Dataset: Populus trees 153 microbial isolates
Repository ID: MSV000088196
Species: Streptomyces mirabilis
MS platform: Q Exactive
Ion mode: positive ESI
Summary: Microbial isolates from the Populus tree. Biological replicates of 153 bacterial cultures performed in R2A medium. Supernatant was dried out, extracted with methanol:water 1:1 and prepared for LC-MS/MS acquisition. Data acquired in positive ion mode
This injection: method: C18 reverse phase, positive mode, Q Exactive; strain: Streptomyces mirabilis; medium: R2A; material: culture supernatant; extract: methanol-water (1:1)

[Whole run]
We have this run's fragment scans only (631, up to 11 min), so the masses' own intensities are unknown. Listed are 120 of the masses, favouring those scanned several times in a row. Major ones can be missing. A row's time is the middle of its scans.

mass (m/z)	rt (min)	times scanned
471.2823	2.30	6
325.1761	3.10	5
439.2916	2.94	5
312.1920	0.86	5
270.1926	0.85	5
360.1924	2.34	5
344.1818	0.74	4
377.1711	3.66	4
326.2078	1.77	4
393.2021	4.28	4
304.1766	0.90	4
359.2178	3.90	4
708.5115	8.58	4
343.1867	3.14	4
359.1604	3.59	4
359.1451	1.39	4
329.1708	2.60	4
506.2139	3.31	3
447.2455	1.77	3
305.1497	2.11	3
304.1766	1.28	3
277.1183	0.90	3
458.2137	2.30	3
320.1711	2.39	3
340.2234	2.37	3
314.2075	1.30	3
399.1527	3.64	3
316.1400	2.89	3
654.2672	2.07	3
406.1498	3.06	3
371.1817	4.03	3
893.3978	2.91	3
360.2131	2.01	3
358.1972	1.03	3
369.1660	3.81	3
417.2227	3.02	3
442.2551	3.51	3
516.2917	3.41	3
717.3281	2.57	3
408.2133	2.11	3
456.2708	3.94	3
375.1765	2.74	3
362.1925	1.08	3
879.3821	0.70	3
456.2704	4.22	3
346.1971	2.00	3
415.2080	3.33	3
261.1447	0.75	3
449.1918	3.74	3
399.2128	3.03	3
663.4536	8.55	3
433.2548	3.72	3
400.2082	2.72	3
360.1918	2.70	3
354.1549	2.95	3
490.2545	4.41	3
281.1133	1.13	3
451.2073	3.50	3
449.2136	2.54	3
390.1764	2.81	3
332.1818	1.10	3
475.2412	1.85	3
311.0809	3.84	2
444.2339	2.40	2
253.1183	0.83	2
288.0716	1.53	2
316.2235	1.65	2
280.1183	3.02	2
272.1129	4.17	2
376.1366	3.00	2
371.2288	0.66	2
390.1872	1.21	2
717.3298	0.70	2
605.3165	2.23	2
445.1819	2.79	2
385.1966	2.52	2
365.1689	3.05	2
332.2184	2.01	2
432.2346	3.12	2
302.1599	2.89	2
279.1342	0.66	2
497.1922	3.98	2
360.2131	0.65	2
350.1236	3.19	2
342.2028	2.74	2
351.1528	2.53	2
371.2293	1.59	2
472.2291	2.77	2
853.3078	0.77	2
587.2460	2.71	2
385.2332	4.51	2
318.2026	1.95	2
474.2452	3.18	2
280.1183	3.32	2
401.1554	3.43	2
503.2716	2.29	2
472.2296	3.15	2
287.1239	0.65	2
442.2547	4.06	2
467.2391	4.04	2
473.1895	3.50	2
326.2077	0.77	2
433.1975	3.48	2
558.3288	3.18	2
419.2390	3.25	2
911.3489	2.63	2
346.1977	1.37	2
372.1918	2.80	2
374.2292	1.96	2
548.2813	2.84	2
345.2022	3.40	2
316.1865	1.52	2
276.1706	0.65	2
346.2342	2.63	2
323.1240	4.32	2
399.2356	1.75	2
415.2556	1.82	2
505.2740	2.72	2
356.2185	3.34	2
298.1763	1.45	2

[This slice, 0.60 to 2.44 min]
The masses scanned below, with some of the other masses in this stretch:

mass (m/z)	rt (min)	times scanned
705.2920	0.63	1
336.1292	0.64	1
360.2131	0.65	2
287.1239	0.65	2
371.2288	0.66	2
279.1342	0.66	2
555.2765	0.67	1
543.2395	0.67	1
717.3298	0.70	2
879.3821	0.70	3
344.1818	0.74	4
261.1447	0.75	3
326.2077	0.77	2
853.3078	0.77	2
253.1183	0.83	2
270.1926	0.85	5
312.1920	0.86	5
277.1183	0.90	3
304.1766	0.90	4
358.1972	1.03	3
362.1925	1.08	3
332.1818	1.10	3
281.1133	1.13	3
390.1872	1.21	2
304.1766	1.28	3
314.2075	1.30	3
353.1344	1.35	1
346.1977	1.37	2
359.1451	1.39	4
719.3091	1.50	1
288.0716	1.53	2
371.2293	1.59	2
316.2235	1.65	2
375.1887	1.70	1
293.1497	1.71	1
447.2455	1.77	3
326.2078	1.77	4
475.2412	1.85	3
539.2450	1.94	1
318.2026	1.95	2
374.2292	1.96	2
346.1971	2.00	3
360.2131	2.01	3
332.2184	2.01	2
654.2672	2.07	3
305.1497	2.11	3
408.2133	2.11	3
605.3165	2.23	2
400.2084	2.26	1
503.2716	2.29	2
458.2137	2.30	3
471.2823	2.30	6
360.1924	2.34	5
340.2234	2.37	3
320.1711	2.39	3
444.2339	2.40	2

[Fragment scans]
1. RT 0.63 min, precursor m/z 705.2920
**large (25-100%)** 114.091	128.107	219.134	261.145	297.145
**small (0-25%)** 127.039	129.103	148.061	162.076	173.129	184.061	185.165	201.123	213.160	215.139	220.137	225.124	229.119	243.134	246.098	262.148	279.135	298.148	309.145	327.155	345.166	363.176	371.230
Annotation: By mass alone: 128.107 C7H14NO+, 127.039 C6H7O3+, 114.091 C6H12NO+. Tentative formulas, best first: C40H41N4O8+, score 0.11.

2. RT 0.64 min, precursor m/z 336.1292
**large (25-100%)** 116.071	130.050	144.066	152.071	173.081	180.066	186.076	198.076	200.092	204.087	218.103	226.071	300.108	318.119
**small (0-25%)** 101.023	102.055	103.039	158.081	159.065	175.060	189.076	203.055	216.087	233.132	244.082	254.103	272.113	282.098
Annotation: Fragments: 300.108 C13H18NO7+, 200.092 C9H14NO4+. Composition C13H22NO9+; not identified further.

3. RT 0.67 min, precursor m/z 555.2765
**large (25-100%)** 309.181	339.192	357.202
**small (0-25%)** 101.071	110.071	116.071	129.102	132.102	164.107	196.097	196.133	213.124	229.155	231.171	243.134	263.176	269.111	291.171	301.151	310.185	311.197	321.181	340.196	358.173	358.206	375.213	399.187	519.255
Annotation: Losses from the precursor: C6H12O6 to 375.213, C12H20O10 to 231.171.

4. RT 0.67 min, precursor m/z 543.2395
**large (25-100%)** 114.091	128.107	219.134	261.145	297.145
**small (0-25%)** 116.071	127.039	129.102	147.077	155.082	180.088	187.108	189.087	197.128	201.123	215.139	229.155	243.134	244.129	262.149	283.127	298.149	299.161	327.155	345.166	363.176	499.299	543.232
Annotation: Losses from the precursor: C12H20O10 to 219.134. By mass alone: 155.082 C7H11N2O2+, 129.102 C6H13N2O+, 128.107 C7H14NO+, 116.071 C5H10NO2+, 114.091 C6H12NO+.

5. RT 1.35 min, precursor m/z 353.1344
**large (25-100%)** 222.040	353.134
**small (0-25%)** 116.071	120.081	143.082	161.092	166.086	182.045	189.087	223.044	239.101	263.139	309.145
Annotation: Fragments: 309.145 C15H21N2O5+, 263.139 C14H19N2O3+, 222.040 C10H8NO5+, 182.045 C8H8NO4+, 166.086 C9H12NO2+, 120.081 C8H10N+. Ion C16H21N2O7+, likely [M+H]+ of C16H20N2O7; structure open.

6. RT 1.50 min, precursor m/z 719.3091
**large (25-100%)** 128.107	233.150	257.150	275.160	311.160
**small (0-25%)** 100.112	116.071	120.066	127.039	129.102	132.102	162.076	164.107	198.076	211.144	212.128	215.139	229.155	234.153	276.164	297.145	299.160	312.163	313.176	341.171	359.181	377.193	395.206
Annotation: By mass alone: 132.102 C6H14NO2+, 128.107 C7H14NO+, 127.039 C6H7O3+, 116.071 C5H10NO2+. Tentative formulas, best first: C28H51N2O19+, score 0.38.

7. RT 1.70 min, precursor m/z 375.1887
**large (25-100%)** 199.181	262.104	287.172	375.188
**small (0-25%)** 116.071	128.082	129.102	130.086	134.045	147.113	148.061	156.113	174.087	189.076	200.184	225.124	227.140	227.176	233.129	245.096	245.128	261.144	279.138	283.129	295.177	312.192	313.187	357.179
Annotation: Ion C15H27N4O7+, likely [M+H]+ of C15H26N4O7; structure open.

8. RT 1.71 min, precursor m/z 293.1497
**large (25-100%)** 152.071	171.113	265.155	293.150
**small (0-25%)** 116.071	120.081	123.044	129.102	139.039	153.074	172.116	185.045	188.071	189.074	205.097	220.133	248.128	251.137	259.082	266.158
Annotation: Assigned product ions: 265.155 C14H21N2O3+, 220.133 C13H18NO2+, 188.071 C11H10NO2+, 171.113 C8H15N2O2+, 152.071 C8H10NO2+, 123.044 C7H7O2+. Ion C15H21N2O4+, likely [M+H]+ of C15H20N2O4; structure open.
Structure candidates for C15H20N2O4 [M+H]+, most likely first:
CC(C)CC1NC(=O)C(Cc2ccc(O)c(O)c2)NC1=O (in silico): 0.21
not listed: 0.79

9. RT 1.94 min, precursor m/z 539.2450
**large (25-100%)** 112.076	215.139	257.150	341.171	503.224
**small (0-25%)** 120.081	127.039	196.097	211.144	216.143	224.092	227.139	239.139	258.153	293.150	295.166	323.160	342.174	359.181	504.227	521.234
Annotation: Peaks explained: 503.224 C22H35N2O11+, 341.171 C16H25N2O6+, 257.150 C12H21N2O4+. Ion C22H39N2O13+, likely [M+H]+ of C22H38N2O13; structure open.

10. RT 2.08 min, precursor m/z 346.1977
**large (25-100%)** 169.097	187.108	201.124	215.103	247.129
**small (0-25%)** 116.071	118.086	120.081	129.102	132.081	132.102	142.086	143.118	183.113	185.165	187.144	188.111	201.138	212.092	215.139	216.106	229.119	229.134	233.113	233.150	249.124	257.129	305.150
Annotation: Fragments: 247.129 C10H19N2O5+, 215.103 C9H15N2O4+, 201.138 C13H17N2+, 201.124 C9H17N2O3+, 187.108 C8H15N2O3+, 169.097 C8H13N2O2+. [M+H]+ of C15H27N3O6; a weak lead is Ile-Asp-Val, CCC(C)C(N)C(=O)NC(CC(=O)O)C(=O)NC(C(=O)O)C(C)C or something close to it. Class: Polypeptides.

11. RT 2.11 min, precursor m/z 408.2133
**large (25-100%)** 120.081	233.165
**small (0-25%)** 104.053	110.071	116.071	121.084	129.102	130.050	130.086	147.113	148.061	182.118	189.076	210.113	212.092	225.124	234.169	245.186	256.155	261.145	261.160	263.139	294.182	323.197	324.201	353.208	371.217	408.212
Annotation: Assigned product ions: 323.197 C17H27N2O4+, 233.165 C14H21N2O+, 120.081 C8H10N+. [M+H]+ of C20H29N3O6; a weak lead is Phe-Leu-Glu, CC(C)CC(NC(=O)C(N)Cc1ccccc1)C(=O)NC(CCC(=O)O)C(=O)O or something close to it. Class: Polypeptides.
Structure candidates for C20H29N3O6 [M+H]+, most likely first:
Phe-Leu-Glu, CC(C)CC(NC(=O)C(N)Cc1ccccc1)C(=O)NC(CCC(=O)O)C(=O)O: 0.15
Phe-Ile-Glu, CCC(C)C(NC(=O)C(N)Cc1ccccc1)C(=O)NC(CCC(=O)O)C(=O)O: 0.11
Ile-Phe-Glu, CCC(C)C(N)C(=O)NC(Cc1ccccc1)C(=O)NC(CCC(=O)O)C(=O)O: 0.03
not listed: 0.71

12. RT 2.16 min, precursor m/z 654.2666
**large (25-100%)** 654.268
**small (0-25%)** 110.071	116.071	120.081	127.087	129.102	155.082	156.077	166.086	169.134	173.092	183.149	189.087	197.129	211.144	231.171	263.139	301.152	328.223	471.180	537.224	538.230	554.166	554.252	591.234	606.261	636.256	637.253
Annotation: Losses from the precursor: H2O to 636.256. By mass alone: 169.134 C9H17N2O+, 155.082 C7H11N2O2+, 129.102 C6H13N2O+, 116.071 C5H10NO2+, 110.071 C5H8N3+. Tentative formulas, best first: C34H36N7O7+, score 0.13; C33H40N3O11+, score 0.13.

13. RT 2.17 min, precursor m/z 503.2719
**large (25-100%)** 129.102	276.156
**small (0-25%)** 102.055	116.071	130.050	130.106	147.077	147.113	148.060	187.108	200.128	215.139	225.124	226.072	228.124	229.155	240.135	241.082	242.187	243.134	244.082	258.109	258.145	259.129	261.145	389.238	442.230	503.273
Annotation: Fragments: 389.238 C17H33N4O6+, 276.156 C11H22N3O5+, 243.134 C11H19N2O4+, 129.102 C6H13N2O+. Ion C22H39N4O9+, likely [M+H]+ of C22H38N4O9; structure open.

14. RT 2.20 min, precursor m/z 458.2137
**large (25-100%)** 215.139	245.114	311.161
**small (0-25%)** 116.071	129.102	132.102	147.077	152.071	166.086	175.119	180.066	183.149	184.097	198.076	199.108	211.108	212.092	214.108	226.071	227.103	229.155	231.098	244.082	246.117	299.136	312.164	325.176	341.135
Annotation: Ion C20H32N3O9+, likely [M+H]+ of C20H31N3O9; structure open. This scan alone may not settle the call.

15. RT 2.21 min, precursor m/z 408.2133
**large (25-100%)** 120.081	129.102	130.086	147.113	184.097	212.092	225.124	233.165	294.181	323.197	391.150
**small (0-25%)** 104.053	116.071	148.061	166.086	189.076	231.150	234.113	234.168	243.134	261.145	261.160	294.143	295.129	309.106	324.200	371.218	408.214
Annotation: Assigned ions: 323.197 C17H27N2O4+, 233.165 C14H21N2O+, 212.092 C10H14NO4+, 184.097 C9H14NO3+, 147.113 C6H15N2O2+, 120.081 C8H10N+. Ion C20H30N3O6+, likely [M+H]+ of C20H29N3O6; structure open.
Structure candidates for C20H29N3O6 [M+H]+, most likely first:
Phe-Leu-Glu, CC(C)CC(NC(=O)C(N)Cc1ccccc1)C(=O)NC(CCC(=O)O)C(=O)O: 0.15
Phe-Ile-Glu, CCC(C)C(NC(=O)C(N)Cc1ccccc1)C(=O)NC(CCC(=O)O)C(=O)O: 0.13
Leu-Phe-Glu, CC(C)CC(N)C(=O)NC(Cc1ccccc1)C(=O)NC(CCC(=O)O)C(=O)O: 0.04
not listed: 0.68

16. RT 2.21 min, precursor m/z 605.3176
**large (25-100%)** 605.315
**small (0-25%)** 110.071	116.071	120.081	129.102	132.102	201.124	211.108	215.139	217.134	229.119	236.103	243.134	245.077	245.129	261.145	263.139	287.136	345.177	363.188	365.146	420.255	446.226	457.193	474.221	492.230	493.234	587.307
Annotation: By mass alone: 132.102 C6H14NO2+, 129.102 C6H13N2O+, 120.081 C8H10N+, 116.071 C5H10NO2+, 110.071 C5H8N3+.

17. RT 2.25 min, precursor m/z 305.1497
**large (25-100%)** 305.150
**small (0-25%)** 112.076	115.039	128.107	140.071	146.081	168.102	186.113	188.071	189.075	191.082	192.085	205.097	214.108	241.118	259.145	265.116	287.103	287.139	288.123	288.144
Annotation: Losses from the precursor: NH3 to 288.123, H2O to 287.139. Fragment formulas: 191.082 C10H11N2O2+, 186.113 C9H16NO3+, 168.102 C9H14NO2+. Ion formula probably C16H21N2O4+.

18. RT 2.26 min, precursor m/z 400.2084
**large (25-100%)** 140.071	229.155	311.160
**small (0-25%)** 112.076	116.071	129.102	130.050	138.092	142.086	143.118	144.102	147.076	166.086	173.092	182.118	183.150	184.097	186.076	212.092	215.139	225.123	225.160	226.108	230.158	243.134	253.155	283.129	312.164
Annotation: Fragment formulas: 311.160 C15H23N2O5+, 229.155 C11H21N2O3+, 215.139 C10H19N2O3+, 140.071 C7H10NO2+. Ion formula probably C18H30N3O7+.

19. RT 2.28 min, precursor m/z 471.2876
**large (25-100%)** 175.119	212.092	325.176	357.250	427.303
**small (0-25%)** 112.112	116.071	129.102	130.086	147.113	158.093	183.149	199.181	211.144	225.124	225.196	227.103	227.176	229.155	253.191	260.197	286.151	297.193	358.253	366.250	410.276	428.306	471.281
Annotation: By mass alone: 147.113 C6H15N2O2+, 129.102 C6H13N2O+, 116.071 C5H10NO2+, 112.112 C7H14N+.

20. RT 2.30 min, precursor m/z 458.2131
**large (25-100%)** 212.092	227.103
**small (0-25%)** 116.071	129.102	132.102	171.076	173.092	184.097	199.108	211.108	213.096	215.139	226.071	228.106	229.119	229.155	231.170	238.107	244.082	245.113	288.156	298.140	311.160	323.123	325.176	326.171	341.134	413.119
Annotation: Assigned ions: 227.103 C10H15N2O4+, 212.092 C10H14NO4+. Ion C20H32N3O9+, likely [M+H]+ of C20H31N3O9; structure open.

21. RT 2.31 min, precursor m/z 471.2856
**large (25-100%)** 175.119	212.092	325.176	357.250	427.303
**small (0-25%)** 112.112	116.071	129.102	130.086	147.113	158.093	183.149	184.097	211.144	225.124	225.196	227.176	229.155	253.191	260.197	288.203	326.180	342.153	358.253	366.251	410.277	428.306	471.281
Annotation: By mass alone: 147.113 C6H15N2O2+, 130.086 C6H12NO2+, 129.102 C6H13N2O+, 116.071 C5H10NO2+, 112.112 C7H14N+.

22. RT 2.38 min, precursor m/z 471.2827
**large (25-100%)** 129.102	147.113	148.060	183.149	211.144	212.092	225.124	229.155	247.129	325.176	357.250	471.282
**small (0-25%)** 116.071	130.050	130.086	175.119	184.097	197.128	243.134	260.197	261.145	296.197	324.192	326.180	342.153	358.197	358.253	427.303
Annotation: Ion C22H39N4O7+, likely [M+H]+ of C22H38N4O7; structure open.

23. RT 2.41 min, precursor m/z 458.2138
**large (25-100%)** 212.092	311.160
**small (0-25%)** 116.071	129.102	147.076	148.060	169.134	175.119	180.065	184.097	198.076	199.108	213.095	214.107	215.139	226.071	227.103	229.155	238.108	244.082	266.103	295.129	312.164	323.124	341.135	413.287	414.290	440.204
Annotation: Assigned ions: 311.160 C15H23N2O5+, 226.071 C10H12NO5+, 215.139 C10H19N2O3+, 212.092 C10H14NO4+. Ion C20H32N3O9+, likely [M+H]+ of C20H31N3O9; structure open.

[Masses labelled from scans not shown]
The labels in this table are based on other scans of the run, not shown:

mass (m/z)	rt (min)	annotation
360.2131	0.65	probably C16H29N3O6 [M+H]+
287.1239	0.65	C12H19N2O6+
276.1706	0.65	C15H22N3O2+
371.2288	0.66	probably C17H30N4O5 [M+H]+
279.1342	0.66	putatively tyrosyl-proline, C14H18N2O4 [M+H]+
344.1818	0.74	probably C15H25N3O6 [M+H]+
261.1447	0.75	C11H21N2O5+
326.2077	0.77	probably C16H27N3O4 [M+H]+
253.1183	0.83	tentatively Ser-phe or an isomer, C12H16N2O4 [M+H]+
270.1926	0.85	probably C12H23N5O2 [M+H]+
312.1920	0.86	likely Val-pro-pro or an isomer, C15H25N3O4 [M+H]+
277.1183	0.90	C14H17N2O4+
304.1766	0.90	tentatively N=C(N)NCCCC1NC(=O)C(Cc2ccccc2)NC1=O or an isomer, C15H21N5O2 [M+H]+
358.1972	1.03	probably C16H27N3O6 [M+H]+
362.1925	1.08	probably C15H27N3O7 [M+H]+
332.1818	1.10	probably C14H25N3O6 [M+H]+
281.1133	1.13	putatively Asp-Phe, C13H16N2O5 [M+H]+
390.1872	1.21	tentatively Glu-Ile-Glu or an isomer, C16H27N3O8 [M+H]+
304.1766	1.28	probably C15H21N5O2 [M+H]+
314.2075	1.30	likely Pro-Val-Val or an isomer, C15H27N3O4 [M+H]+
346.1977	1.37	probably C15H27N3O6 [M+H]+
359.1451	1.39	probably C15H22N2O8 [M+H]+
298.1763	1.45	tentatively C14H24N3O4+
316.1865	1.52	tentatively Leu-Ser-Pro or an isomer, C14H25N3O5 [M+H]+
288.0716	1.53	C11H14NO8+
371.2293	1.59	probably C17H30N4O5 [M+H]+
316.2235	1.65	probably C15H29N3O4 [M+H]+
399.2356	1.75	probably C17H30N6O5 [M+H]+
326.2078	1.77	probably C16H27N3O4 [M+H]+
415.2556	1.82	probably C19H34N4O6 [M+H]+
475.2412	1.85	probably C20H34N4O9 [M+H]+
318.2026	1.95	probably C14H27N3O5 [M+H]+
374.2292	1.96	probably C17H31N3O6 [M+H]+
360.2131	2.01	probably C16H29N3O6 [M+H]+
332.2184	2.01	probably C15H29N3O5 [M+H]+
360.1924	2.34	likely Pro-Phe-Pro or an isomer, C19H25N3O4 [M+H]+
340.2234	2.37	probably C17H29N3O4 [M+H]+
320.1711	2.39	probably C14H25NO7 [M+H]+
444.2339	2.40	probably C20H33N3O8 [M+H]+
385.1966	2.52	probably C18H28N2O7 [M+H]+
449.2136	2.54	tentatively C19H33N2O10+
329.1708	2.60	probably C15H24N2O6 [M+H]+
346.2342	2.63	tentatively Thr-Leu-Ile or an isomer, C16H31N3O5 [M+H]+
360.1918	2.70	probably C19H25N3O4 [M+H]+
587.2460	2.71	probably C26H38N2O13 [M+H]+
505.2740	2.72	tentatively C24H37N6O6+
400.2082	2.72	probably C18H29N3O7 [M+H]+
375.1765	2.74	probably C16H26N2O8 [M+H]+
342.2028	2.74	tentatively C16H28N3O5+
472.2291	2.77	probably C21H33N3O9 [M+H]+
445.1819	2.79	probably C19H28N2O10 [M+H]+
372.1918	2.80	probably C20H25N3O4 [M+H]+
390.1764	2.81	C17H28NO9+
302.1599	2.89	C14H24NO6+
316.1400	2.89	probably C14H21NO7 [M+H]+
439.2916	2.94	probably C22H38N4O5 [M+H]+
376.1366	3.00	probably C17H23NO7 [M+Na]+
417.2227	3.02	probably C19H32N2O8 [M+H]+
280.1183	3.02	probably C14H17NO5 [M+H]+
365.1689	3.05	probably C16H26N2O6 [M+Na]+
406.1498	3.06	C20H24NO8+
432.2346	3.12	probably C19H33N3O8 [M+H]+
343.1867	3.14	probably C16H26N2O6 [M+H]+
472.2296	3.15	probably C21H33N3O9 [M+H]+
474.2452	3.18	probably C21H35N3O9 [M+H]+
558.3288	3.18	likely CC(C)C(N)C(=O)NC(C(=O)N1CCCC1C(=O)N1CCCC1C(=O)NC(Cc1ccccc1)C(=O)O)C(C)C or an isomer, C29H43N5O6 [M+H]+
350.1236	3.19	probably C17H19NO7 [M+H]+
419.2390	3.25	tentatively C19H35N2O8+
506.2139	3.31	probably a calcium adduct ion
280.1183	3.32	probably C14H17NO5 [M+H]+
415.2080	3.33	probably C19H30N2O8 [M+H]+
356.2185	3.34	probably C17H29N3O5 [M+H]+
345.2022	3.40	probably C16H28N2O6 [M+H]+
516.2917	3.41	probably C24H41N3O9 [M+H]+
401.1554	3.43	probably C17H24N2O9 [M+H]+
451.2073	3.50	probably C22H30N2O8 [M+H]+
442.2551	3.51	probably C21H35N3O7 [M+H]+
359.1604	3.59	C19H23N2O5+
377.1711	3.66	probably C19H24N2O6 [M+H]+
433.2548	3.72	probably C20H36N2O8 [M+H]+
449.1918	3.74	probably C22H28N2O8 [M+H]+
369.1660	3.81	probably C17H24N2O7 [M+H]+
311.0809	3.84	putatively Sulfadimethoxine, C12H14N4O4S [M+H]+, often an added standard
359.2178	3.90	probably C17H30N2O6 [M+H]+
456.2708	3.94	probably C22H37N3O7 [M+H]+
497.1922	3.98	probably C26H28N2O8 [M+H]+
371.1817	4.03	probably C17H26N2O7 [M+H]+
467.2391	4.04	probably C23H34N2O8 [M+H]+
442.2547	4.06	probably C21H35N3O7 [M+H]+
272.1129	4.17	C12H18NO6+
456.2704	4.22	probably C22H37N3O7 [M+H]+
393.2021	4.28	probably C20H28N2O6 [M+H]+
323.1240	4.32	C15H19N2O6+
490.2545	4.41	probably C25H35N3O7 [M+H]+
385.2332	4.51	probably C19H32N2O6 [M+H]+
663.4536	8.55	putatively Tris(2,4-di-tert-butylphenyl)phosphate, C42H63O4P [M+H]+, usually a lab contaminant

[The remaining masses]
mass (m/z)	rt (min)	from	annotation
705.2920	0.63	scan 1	unknown
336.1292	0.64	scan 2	C13H22NO9+
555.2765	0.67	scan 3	unknown
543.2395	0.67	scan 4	unknown
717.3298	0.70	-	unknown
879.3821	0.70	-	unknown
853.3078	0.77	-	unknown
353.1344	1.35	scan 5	probably C16H20N2O7 [M+H]+
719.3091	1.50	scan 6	unknown
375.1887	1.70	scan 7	probably C15H26N4O7 [M+H]+
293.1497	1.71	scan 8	probably C15H20N2O4 [M+H]+
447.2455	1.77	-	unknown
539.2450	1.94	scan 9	probably C22H38N2O13 [M+H]+
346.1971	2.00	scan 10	tentatively Ile-Asp-Val or an isomer, C15H27N3O6 [M+H]+
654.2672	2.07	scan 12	unknown
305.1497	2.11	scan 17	tentatively C16H21N2O4+
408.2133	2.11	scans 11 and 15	tentatively Phe-Leu-Glu or an isomer, C20H29N3O6 [M+H]+
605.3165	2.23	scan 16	unknown
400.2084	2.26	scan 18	tentatively C18H30N3O7+
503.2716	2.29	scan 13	probably C22H38N4O9 [M+H]+
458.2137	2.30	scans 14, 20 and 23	probably C20H31N3O9 [M+H]+
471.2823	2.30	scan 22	probably C22H38N4O7 [M+H]+
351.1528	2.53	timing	probably [M+Na]+ of the molecule that gives 329.1708 (C15H24N2O6)
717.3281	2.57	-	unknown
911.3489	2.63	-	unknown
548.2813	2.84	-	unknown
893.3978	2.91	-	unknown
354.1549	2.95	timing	probably [M+H]+ of the molecule that gives 376.1366 (C17H23NO7)
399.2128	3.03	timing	probably [M+H-H2O]+ of the molecule that gives 417.2227 (C19H32N2O8)
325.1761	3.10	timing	probably [M+H-H2O]+ of the molecule that gives 343.1867 (C16H26N2O6)
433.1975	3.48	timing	probably [M+H-H2O]+ of the molecule that gives 451.2073 (C22H30N2O8)
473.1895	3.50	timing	probably [M+Na]+ of the molecule that gives 451.2073 (C22H30N2O8)
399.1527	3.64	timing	probably [M+Na]+ of the molecule that gives 377.1711 (C19H24N2O6)
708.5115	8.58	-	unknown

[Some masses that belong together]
- At 2.60 min, 2 masses probably come from one molecule, C15H24N2O6: 329.1708 [M+H]+ and 351.1528 [M+Na]+.
- At 3.00 min, 2 masses probably come from one molecule, C17H23NO7: 376.1366 [M+Na]+ and 354.1549 [M+H]+.
- At 3.02 min, 2 masses probably come from one molecule, C19H32N2O8: 417.2227 [M+H]+ and 399.2128 [M+H-H2O]+.
- At 3.14 min, 2 masses probably come from one molecule, C16H26N2O6: 343.1867 [M+H]+ and 325.1761 [M+H-H2O]+.
- At 3.50 min, 3 masses probably come from one molecule, C22H30N2O8: 451.2073 [M+H]+, 473.1895 [M+Na]+ and 433.1975 [M+H-H2O]+.
- At 3.66 min, 2 masses probably come from one molecule, C19H24N2O6: 377.1711 [M+H]+ and 399.1527 [M+Na]+.